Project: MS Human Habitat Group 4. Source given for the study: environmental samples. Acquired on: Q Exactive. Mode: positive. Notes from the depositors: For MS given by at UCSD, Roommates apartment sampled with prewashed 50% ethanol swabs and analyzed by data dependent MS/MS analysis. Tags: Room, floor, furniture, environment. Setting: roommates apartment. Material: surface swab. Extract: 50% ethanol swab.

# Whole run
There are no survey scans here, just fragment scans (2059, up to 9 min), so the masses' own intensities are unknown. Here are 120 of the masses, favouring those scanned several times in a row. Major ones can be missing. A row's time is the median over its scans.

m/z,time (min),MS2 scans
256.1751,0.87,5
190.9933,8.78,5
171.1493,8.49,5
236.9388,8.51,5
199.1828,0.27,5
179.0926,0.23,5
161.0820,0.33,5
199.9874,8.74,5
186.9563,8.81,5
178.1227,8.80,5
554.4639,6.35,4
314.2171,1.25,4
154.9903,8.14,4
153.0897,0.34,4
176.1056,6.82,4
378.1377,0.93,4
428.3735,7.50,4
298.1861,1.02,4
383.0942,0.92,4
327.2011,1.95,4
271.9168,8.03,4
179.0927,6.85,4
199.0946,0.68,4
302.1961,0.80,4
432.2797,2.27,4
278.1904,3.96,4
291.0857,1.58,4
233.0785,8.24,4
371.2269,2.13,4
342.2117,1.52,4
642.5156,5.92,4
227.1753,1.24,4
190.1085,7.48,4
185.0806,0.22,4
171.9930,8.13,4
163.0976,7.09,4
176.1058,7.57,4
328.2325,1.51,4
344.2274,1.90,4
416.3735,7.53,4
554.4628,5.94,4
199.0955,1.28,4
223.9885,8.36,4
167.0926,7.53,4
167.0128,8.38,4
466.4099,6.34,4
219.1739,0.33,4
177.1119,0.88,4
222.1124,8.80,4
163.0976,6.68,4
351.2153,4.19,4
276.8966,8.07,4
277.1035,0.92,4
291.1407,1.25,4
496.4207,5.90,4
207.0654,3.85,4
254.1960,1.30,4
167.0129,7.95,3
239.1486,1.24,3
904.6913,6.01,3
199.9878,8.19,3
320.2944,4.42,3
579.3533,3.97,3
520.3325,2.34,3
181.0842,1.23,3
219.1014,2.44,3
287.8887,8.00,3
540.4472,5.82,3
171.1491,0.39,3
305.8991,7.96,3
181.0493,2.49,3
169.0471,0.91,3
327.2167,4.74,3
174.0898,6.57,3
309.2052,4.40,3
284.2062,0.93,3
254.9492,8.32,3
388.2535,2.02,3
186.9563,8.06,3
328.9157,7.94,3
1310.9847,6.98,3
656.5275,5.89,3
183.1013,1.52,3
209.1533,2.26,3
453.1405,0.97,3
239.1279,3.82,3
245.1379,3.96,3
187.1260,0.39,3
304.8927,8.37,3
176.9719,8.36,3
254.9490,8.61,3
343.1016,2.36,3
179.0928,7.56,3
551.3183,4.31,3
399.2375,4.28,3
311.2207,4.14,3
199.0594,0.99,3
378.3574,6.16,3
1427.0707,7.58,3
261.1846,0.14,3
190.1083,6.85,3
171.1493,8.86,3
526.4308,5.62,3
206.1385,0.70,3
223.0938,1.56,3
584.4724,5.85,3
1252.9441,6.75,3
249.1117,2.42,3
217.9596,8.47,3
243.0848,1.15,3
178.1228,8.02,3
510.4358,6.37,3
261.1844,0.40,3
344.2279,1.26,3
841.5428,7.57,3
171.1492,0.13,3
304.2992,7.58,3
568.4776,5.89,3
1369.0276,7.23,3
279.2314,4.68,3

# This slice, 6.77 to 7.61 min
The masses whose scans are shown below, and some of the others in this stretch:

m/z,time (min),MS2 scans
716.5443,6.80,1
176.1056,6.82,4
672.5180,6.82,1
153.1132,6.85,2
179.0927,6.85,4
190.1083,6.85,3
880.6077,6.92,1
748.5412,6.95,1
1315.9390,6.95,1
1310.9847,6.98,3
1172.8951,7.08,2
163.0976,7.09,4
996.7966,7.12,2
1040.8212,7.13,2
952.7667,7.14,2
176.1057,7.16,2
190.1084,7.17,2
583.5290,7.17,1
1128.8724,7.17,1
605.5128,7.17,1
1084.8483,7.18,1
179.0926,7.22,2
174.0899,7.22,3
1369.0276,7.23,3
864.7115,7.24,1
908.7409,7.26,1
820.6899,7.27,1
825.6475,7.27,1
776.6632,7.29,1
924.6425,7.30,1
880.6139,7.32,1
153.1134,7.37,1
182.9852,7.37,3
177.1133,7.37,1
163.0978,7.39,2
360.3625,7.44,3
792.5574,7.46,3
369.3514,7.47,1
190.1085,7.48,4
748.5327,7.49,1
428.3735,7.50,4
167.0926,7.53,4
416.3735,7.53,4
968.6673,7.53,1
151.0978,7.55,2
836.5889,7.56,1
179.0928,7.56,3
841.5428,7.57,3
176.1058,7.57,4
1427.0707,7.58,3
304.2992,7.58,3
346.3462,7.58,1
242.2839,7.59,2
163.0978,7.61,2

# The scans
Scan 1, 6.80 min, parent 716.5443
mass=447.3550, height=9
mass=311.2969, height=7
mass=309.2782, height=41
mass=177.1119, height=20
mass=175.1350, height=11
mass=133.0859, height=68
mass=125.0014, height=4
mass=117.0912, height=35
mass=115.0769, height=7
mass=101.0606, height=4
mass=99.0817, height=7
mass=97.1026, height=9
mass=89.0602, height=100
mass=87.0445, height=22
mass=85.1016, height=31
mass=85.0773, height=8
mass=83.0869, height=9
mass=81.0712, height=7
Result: Fragments with one fitting formula: 117.0912 C6H13O2+, 89.0602 C4H9O2+, 87.0445 C4H7O2+, 85.1016 C6H13+. Possible markers: 89.0602 (polyethylene glycol unit). No confident formula. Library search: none.

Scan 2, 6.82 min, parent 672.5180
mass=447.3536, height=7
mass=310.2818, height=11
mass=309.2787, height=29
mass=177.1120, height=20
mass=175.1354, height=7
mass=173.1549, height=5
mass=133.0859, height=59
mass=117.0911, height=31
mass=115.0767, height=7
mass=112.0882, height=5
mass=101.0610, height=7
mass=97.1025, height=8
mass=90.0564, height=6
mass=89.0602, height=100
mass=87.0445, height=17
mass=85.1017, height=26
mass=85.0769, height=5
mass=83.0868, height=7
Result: Fragments with one fitting formula: 117.0911 C6H13O2+, 89.0602 C4H9O2+, 87.0445 C4H7O2+, 85.1017 C6H13+. Possible markers: 89.0602 (polyethylene glycol unit). No confident formula. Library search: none.

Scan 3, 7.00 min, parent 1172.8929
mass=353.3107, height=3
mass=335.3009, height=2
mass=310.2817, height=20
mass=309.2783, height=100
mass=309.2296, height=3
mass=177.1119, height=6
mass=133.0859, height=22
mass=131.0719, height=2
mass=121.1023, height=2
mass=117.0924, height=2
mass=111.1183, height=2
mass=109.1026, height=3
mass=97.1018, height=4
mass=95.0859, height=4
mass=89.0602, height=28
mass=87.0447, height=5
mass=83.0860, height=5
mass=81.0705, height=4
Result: Fragments with one fitting formula: 89.0602 C4H9O2+, 83.0860 C6H11+. Possible markers: 89.0602 (polyethylene glycol unit). No confident formula. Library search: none.

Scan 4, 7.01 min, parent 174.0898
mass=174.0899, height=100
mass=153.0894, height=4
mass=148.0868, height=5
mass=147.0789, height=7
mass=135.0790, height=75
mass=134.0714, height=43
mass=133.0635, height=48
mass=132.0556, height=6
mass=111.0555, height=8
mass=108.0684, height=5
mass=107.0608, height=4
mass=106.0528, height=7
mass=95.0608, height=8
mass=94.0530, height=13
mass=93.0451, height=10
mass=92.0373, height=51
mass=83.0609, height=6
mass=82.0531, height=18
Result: Fragments with one fitting formula: 134.0714 C7H8N3+, 132.0556 C7H6N3+, 107.0608 C6H7N2+, 95.0608 C5H7N2+. No confident formula. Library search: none.

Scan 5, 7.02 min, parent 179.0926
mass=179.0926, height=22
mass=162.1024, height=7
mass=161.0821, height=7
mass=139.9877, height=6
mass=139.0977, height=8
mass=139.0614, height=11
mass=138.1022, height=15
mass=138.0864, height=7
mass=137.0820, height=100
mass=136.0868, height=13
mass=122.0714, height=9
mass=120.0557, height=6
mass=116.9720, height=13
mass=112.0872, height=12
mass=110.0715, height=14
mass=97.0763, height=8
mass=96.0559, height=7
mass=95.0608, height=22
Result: Ion C8H11N4O+, likely [M+H]+ of C8H10N4O; structure open. Estimated probability 0.84.
Peaks: 95.0608 = C5H7N2+ | 96.0559 = C4H6N3+ | 97.0763 = C5H9N2+ | 110.0715 = C5H8N3+ | 112.0872 = C5H10N3+ | 120.0557 = C6H6N3+ | 122.0714 = C6H8N3+ | 136.0868 = C7H10N3+ | 137.0820 = C6H9N4+ | 139.0614 = C5H7N4O+ | 161.0821 = C8H9N4+ | 179.0926 = precursor

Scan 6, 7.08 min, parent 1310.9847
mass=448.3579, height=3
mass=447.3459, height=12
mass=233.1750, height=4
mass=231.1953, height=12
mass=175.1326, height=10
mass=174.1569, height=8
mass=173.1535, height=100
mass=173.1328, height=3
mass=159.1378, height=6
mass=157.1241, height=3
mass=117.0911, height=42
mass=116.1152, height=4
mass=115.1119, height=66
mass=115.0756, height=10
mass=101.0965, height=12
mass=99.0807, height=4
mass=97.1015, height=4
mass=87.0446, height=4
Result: Fragments with one fitting formula: 117.0911 C6H13O2+, 115.1119 C7H15O+, 115.0756 C6H11O2+, 101.0965 C6H13O+. No confident formula. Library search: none.

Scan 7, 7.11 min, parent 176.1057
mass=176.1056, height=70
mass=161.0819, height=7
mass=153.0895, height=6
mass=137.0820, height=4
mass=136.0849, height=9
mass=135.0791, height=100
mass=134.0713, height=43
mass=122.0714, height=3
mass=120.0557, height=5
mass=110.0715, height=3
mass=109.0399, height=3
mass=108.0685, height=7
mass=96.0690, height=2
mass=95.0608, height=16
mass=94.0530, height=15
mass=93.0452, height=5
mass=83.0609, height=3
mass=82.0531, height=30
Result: Fragments with one fitting formula: 134.0713 C7H8N3+. No confident formula. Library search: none.

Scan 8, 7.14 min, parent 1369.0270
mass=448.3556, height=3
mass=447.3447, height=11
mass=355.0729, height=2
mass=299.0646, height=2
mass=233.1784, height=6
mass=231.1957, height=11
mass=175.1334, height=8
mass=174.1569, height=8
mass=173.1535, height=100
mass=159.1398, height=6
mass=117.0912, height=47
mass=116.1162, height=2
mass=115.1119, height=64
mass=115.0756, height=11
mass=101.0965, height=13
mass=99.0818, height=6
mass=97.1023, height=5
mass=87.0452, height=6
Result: Fragments with one fitting formula: 117.0912 C6H13O2+, 115.1119 C7H15O+, 115.0756 C6H11O2+, 101.0965 C6H13O+. No confident formula. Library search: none.

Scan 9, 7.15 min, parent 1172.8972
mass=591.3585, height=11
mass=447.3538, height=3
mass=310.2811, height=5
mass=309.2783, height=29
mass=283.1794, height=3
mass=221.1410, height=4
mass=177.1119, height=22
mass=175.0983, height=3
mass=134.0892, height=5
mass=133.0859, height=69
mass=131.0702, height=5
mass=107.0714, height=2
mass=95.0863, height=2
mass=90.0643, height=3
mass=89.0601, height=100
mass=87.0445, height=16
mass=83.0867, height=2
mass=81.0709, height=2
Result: Fragments with one fitting formula: 89.0601 C4H9O2+, 87.0445 C4H7O2+. Possible markers: 89.0601 (polyethylene glycol unit). No confident formula. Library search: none.

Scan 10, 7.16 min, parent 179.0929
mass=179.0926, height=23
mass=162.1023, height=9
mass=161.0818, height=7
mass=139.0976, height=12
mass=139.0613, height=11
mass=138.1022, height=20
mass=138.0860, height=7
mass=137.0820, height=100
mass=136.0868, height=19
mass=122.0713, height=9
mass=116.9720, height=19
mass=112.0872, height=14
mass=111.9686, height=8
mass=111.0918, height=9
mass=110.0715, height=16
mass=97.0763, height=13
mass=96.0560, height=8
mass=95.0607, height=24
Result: Ion C8H11N4O+, likely [M+H]+ of C8H10N4O; structure open. Estimated probability 0.83.
Peaks: 95.0607 = C5H7N2+ | 96.0560 = C4H6N3+ | 97.0763 = C5H9N2+ | 110.0715 = C5H8N3+ | 111.0918 = C6H11N2+ | 112.0872 = C5H10N3+ | 122.0713 = C6H8N3+ | 136.0868 = C7H10N3+ | 137.0820 = C6H9N4+ | 139.0613 = C5H7N4O+ | 161.0818 = C8H9N4+ | 179.0926 = precursor

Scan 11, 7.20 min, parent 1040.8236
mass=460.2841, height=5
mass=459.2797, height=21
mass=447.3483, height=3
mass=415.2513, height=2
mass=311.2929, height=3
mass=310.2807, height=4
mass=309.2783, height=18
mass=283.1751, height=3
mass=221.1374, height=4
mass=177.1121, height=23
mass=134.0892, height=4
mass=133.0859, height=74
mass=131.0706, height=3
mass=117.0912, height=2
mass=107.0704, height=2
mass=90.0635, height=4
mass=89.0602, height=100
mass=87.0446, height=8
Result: Fragments with one fitting formula: 89.0602 C4H9O2+, 87.0446 C4H7O2+. Possible markers: 89.0602 (polyethylene glycol unit). No confident formula. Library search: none.

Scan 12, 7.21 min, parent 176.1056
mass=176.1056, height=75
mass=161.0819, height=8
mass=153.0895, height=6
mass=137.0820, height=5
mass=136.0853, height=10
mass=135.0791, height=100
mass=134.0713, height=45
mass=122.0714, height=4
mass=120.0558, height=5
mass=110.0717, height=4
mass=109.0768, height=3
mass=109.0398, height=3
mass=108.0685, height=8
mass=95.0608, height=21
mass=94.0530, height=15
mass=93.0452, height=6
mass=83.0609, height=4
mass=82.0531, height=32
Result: Fragments with one fitting formula: 134.0713 C7H8N3+. No confident formula. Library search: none.

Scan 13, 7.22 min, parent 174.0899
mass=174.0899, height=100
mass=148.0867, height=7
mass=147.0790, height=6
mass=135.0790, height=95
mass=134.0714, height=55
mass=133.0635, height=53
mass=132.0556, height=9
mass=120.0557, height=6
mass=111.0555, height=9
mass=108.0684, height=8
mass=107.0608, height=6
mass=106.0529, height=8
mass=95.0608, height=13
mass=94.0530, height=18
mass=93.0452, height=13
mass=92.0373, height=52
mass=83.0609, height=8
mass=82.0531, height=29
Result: Fragments with one fitting formula: 134.0714 C7H8N3+, 132.0556 C7H6N3+, 120.0557 C6H6N3+, 107.0608 C6H7N2+, 95.0608 C5H7N2+. No confident formula. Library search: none.

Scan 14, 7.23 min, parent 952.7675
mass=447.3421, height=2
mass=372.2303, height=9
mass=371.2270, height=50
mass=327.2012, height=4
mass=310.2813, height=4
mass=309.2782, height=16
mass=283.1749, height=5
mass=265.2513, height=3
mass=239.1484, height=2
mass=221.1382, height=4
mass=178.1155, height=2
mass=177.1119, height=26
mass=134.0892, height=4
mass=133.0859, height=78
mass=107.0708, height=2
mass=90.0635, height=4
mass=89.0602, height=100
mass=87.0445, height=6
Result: Fragments with one fitting formula: 89.0602 C4H9O2+, 87.0445 C4H7O2+. Possible markers: 89.0602 (polyethylene glycol unit). No confident formula. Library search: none.

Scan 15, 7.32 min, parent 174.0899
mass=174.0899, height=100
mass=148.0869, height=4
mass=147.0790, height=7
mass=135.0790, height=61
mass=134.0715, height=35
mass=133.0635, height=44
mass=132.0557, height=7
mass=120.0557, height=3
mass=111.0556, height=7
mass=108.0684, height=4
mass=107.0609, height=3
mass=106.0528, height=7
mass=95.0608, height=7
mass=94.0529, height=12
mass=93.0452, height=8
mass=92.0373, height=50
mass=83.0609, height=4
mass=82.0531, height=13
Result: Neutral losses: HCN to 147.0790. Fragments with one fitting formula: 134.0715 C7H8N3+, 132.0557 C7H6N3+, 107.0609 C6H7N2+, 95.0608 C5H7N2+. No confident formula. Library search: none.

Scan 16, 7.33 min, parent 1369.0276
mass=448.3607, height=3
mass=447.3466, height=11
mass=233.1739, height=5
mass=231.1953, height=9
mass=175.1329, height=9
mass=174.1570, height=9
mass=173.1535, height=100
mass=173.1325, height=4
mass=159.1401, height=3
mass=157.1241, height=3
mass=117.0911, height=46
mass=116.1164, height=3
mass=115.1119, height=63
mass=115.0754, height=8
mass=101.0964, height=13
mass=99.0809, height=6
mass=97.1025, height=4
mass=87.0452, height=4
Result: Fragments with one fitting formula: 117.0911 C6H13O2+, 115.1119 C7H15O+, 115.0754 C6H11O2+, 101.0964 C6H13O+, 99.0809 C6H11O+. No confident formula. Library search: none.

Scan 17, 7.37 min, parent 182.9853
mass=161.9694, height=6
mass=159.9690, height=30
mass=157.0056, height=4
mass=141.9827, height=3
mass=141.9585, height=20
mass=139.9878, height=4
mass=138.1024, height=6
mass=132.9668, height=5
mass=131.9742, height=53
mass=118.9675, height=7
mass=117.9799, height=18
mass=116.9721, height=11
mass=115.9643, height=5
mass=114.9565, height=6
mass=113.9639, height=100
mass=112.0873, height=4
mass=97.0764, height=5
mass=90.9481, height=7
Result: Reads as inorganic or metal-containing ion. Estimated probability 0.80.

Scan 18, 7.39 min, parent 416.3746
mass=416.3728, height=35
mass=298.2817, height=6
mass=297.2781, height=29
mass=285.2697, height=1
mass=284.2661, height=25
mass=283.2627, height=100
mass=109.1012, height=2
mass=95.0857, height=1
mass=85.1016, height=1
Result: Ion formula probably C24H50NO4+. Estimated probability 0.71.
Peaks: 283.2627 = C18H35O2+ | 297.2781 = C19H37O2+ | 416.3728 = precursor

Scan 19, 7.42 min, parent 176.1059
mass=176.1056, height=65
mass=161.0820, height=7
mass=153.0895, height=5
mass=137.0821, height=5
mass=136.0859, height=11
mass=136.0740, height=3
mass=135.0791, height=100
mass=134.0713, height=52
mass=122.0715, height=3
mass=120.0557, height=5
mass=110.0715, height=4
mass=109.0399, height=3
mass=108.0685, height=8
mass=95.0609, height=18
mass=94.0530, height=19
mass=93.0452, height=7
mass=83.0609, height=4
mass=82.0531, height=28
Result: Fragments with one fitting formula: 134.0713 C7H8N3+, 120.0557 C6H6N3+. No confident formula. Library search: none.

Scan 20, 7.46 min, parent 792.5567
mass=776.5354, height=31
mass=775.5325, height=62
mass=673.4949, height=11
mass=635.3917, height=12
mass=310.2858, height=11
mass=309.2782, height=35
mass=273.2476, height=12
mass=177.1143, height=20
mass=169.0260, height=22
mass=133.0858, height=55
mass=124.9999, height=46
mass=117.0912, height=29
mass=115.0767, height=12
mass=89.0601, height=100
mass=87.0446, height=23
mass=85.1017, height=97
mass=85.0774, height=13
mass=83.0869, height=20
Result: Neutral losses: NH3 to 775.5325. Fragments with one fitting formula: 117.0912 C6H13O2+, 89.0601 C4H9O2+, 87.0446 C4H7O2+, 85.1017 C6H13+. Possible markers: 89.0601 (polyethylene glycol unit). No confident formula. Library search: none.

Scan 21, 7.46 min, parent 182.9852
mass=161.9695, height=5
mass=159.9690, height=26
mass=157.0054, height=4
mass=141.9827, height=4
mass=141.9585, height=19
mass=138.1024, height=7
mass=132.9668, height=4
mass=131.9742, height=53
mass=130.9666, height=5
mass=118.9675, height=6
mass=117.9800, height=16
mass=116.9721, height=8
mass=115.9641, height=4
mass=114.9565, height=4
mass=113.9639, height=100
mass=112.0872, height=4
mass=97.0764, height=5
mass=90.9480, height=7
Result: Reads as inorganic or metal-containing ion. Estimated probability 0.80.

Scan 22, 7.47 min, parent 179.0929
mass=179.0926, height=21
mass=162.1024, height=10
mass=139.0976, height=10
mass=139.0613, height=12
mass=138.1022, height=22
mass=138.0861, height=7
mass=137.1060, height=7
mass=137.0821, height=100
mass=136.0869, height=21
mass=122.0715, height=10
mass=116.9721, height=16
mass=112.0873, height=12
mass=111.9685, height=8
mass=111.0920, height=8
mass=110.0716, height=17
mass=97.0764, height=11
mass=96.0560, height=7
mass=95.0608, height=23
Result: Ion C8H11N4O+, likely [M+H]+ of C8H10N4O; structure open. Estimated probability 0.83.
Peaks: 95.0608 = C5H7N2+ | 96.0560 = C4H6N3+ | 97.0764 = C5H9N2+ | 110.0716 = C5H8N3+ | 111.0920 = C6H11N2+ | 112.0873 = C5H10N3+ | 122.0715 = C6H8N3+ | 136.0869 = C7H10N3+ | 137.0821 = C6H9N4+ | 139.0613 = C5H7N4O+ | 179.0926 = precursor

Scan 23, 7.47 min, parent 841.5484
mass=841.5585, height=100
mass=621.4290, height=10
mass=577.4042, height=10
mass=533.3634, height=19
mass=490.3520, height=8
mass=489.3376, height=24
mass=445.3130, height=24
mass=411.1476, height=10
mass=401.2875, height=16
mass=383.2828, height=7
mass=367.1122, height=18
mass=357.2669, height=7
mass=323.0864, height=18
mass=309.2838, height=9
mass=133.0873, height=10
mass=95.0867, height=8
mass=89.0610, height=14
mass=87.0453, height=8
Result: No confident formula. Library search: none.

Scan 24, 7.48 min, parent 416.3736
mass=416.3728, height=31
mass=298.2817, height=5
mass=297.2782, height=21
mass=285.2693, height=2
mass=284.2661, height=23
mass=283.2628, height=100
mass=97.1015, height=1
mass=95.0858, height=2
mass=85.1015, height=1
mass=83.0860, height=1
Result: Ion formula probably C24H50NO4+. Estimated probability 0.71.
Peaks: 283.2628 = C18H35O2+ | 297.2782 = C19H37O2+ | 416.3728 = precursor

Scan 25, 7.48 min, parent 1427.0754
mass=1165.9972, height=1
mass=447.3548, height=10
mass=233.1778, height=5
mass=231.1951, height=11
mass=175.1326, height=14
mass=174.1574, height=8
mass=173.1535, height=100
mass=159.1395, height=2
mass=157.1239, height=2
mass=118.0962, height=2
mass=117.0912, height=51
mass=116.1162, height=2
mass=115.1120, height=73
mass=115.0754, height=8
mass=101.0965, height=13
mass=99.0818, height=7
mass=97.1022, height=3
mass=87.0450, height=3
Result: Fragments with one fitting formula: 117.0912 C6H13O2+, 115.1120 C7H15O+, 115.0754 C6H11O2+, 101.0965 C6H13O+. No confident formula. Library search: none.

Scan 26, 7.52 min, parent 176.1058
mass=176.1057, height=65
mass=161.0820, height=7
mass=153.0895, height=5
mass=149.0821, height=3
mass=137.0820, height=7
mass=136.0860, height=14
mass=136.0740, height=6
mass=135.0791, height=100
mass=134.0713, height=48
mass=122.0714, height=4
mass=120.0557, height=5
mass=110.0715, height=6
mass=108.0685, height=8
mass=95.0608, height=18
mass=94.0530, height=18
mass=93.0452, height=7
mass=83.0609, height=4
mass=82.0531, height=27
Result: Ion formula probably C11H14NO+. This spectrum alone may not be enough to confirm it.

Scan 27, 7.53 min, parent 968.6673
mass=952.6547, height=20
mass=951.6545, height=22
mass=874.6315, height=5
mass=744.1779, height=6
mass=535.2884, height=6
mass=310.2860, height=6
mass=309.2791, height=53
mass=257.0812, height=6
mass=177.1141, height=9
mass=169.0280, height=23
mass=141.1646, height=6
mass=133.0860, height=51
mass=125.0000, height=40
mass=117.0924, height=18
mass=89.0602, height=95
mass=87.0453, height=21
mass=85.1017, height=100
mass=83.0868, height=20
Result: Ion C46H98NO19+, likely [M+NH4]+ of C46H94O19; structure open. Estimated probability 0.77.
Peaks: 85.1017 = C6H13+ | 89.0602 = C4H9O2+ | 141.1646 = C10H21+ | 257.0812 = C15H13O4+ | 309.2791 = C20H37O2+

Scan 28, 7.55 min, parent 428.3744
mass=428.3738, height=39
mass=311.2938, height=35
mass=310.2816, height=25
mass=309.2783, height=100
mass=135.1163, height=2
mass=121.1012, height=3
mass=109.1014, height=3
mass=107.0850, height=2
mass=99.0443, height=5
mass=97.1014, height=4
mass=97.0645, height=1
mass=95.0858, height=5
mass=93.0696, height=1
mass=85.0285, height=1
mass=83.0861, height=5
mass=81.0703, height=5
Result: [M]+ of C25H50NO4; a weak lead is CCCCCCCCC=CCCCCCCCC(=O)OCC[N+](C)(CCO)CCO or something close to it. Estimated probability 0.55.
Peaks: 81.0703 = C6H9+ | 83.0861 = C6H11+ | 95.0858 = C7H11+ | 99.0443 = C5H7O2+ | 309.2783 = C20H37O2+ | 311.2938 = C20H39O2+ | 428.3738 = precursor

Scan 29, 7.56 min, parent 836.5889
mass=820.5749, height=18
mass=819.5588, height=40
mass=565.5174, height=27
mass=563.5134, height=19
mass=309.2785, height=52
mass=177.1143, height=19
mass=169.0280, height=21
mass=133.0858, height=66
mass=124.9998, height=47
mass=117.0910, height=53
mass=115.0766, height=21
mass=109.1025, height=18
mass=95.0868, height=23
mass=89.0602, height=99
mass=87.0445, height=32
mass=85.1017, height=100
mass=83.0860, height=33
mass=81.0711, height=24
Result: Fragments with one fitting formula: 89.0602 C4H9O2+, 87.0445 C4H7O2+, 85.1017 C6H13+, 83.0860 C6H11+. Possible markers: 89.0602 (polyethylene glycol unit). No confident formula. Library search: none.

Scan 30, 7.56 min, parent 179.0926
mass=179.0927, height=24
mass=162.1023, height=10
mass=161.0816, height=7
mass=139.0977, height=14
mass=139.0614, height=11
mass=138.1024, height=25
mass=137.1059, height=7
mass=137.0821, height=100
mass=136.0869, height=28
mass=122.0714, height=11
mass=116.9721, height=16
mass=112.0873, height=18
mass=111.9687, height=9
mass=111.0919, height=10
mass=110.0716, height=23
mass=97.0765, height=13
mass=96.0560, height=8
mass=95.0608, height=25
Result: Ion C8H11N4O+, likely [M+H]+ of C8H10N4O; structure open. Estimated probability 0.83.
Peaks: 95.0608 = C5H7N2+ | 96.0560 = C4H6N3+ | 97.0765 = C5H9N2+ | 110.0716 = C5H8N3+ | 111.0919 = C6H11N2+ | 112.0873 = C5H10N3+ | 122.0714 = C6H8N3+ | 136.0869 = C7H10N3+ | 137.0821 = C6H9N4+ | 139.0614 = C5H7N4O+ | 161.0816 = C8H9N4+ | 179.0927 = precursor

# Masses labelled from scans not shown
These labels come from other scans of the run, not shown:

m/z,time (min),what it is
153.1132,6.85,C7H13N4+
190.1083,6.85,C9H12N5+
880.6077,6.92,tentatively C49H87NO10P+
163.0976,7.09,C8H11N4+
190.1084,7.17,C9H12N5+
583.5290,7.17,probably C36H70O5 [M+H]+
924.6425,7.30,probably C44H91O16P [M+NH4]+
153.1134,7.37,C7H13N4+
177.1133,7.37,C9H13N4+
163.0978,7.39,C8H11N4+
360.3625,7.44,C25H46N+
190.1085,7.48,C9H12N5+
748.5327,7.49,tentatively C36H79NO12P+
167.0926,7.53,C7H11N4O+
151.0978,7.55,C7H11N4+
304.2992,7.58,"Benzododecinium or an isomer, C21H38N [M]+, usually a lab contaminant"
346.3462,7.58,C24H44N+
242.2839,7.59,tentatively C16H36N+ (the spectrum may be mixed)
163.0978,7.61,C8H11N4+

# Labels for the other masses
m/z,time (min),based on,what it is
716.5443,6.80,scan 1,unassigned
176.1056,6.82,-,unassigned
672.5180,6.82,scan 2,unassigned
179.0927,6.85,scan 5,probably C8H10N4O [M+H]+
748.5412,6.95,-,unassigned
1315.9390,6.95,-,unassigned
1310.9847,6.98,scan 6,unassigned
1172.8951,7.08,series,"probably an ethoxylated polymer, in a series 44.026 Da apart in neutral mass"
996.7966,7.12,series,"probably an ethoxylated polymer, in a series 44.026 Da apart in neutral mass"
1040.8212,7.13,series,"probably an ethoxylated polymer, in a series 44.026 Da apart in neutral mass"
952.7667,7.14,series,"probably an ethoxylated polymer, in a series 44.026 Da apart in neutral mass"
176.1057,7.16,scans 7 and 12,unassigned
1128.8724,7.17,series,"probably an ethoxylated polymer, in a series 44.026 Da apart in neutral mass"
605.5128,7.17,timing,probably [M+Na]+ of the molecule that gives 583.5290 (C36H70O5)
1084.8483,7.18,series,"probably an ethoxylated polymer, in a series 44.026 Da apart in neutral mass"
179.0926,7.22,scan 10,probably C8H10N4O [M+H]+
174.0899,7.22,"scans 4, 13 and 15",unassigned
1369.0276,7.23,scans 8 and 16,unassigned
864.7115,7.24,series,"probably an ethoxylated polymer, in a series 44.026 Da apart in neutral mass"
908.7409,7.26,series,"probably an ethoxylated polymer, in a series 44.026 Da apart in neutral mass"
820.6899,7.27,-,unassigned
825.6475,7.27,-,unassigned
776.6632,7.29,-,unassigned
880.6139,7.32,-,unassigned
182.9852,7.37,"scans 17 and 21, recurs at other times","probably an inorganic or metal-containing ion (perhaps background, or a peak's tail)"
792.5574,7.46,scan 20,unassigned
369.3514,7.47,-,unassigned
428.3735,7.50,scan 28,"tentatively CCCCCCCCC=CCCCCCCCC(=O)OCC[N+](C)(CCO)CCO or an isomer, C25H50NO4 [M]+, usually a lab contaminant"
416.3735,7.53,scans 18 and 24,tentatively C24H50NO4+
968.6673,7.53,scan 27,probably C46H94O19 [M+NH4]+
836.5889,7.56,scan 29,unassigned
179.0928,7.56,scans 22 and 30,probably C8H10N4O [M+H]+
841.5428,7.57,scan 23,unassigned
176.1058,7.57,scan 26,tentatively C11H14NO+
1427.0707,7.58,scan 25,unassigned

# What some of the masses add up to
- At 7.17 min, 2 masses probably come from one molecule, C36H70O5: 583.5290 [M+H]+ and 605.5128 [M+Na]+.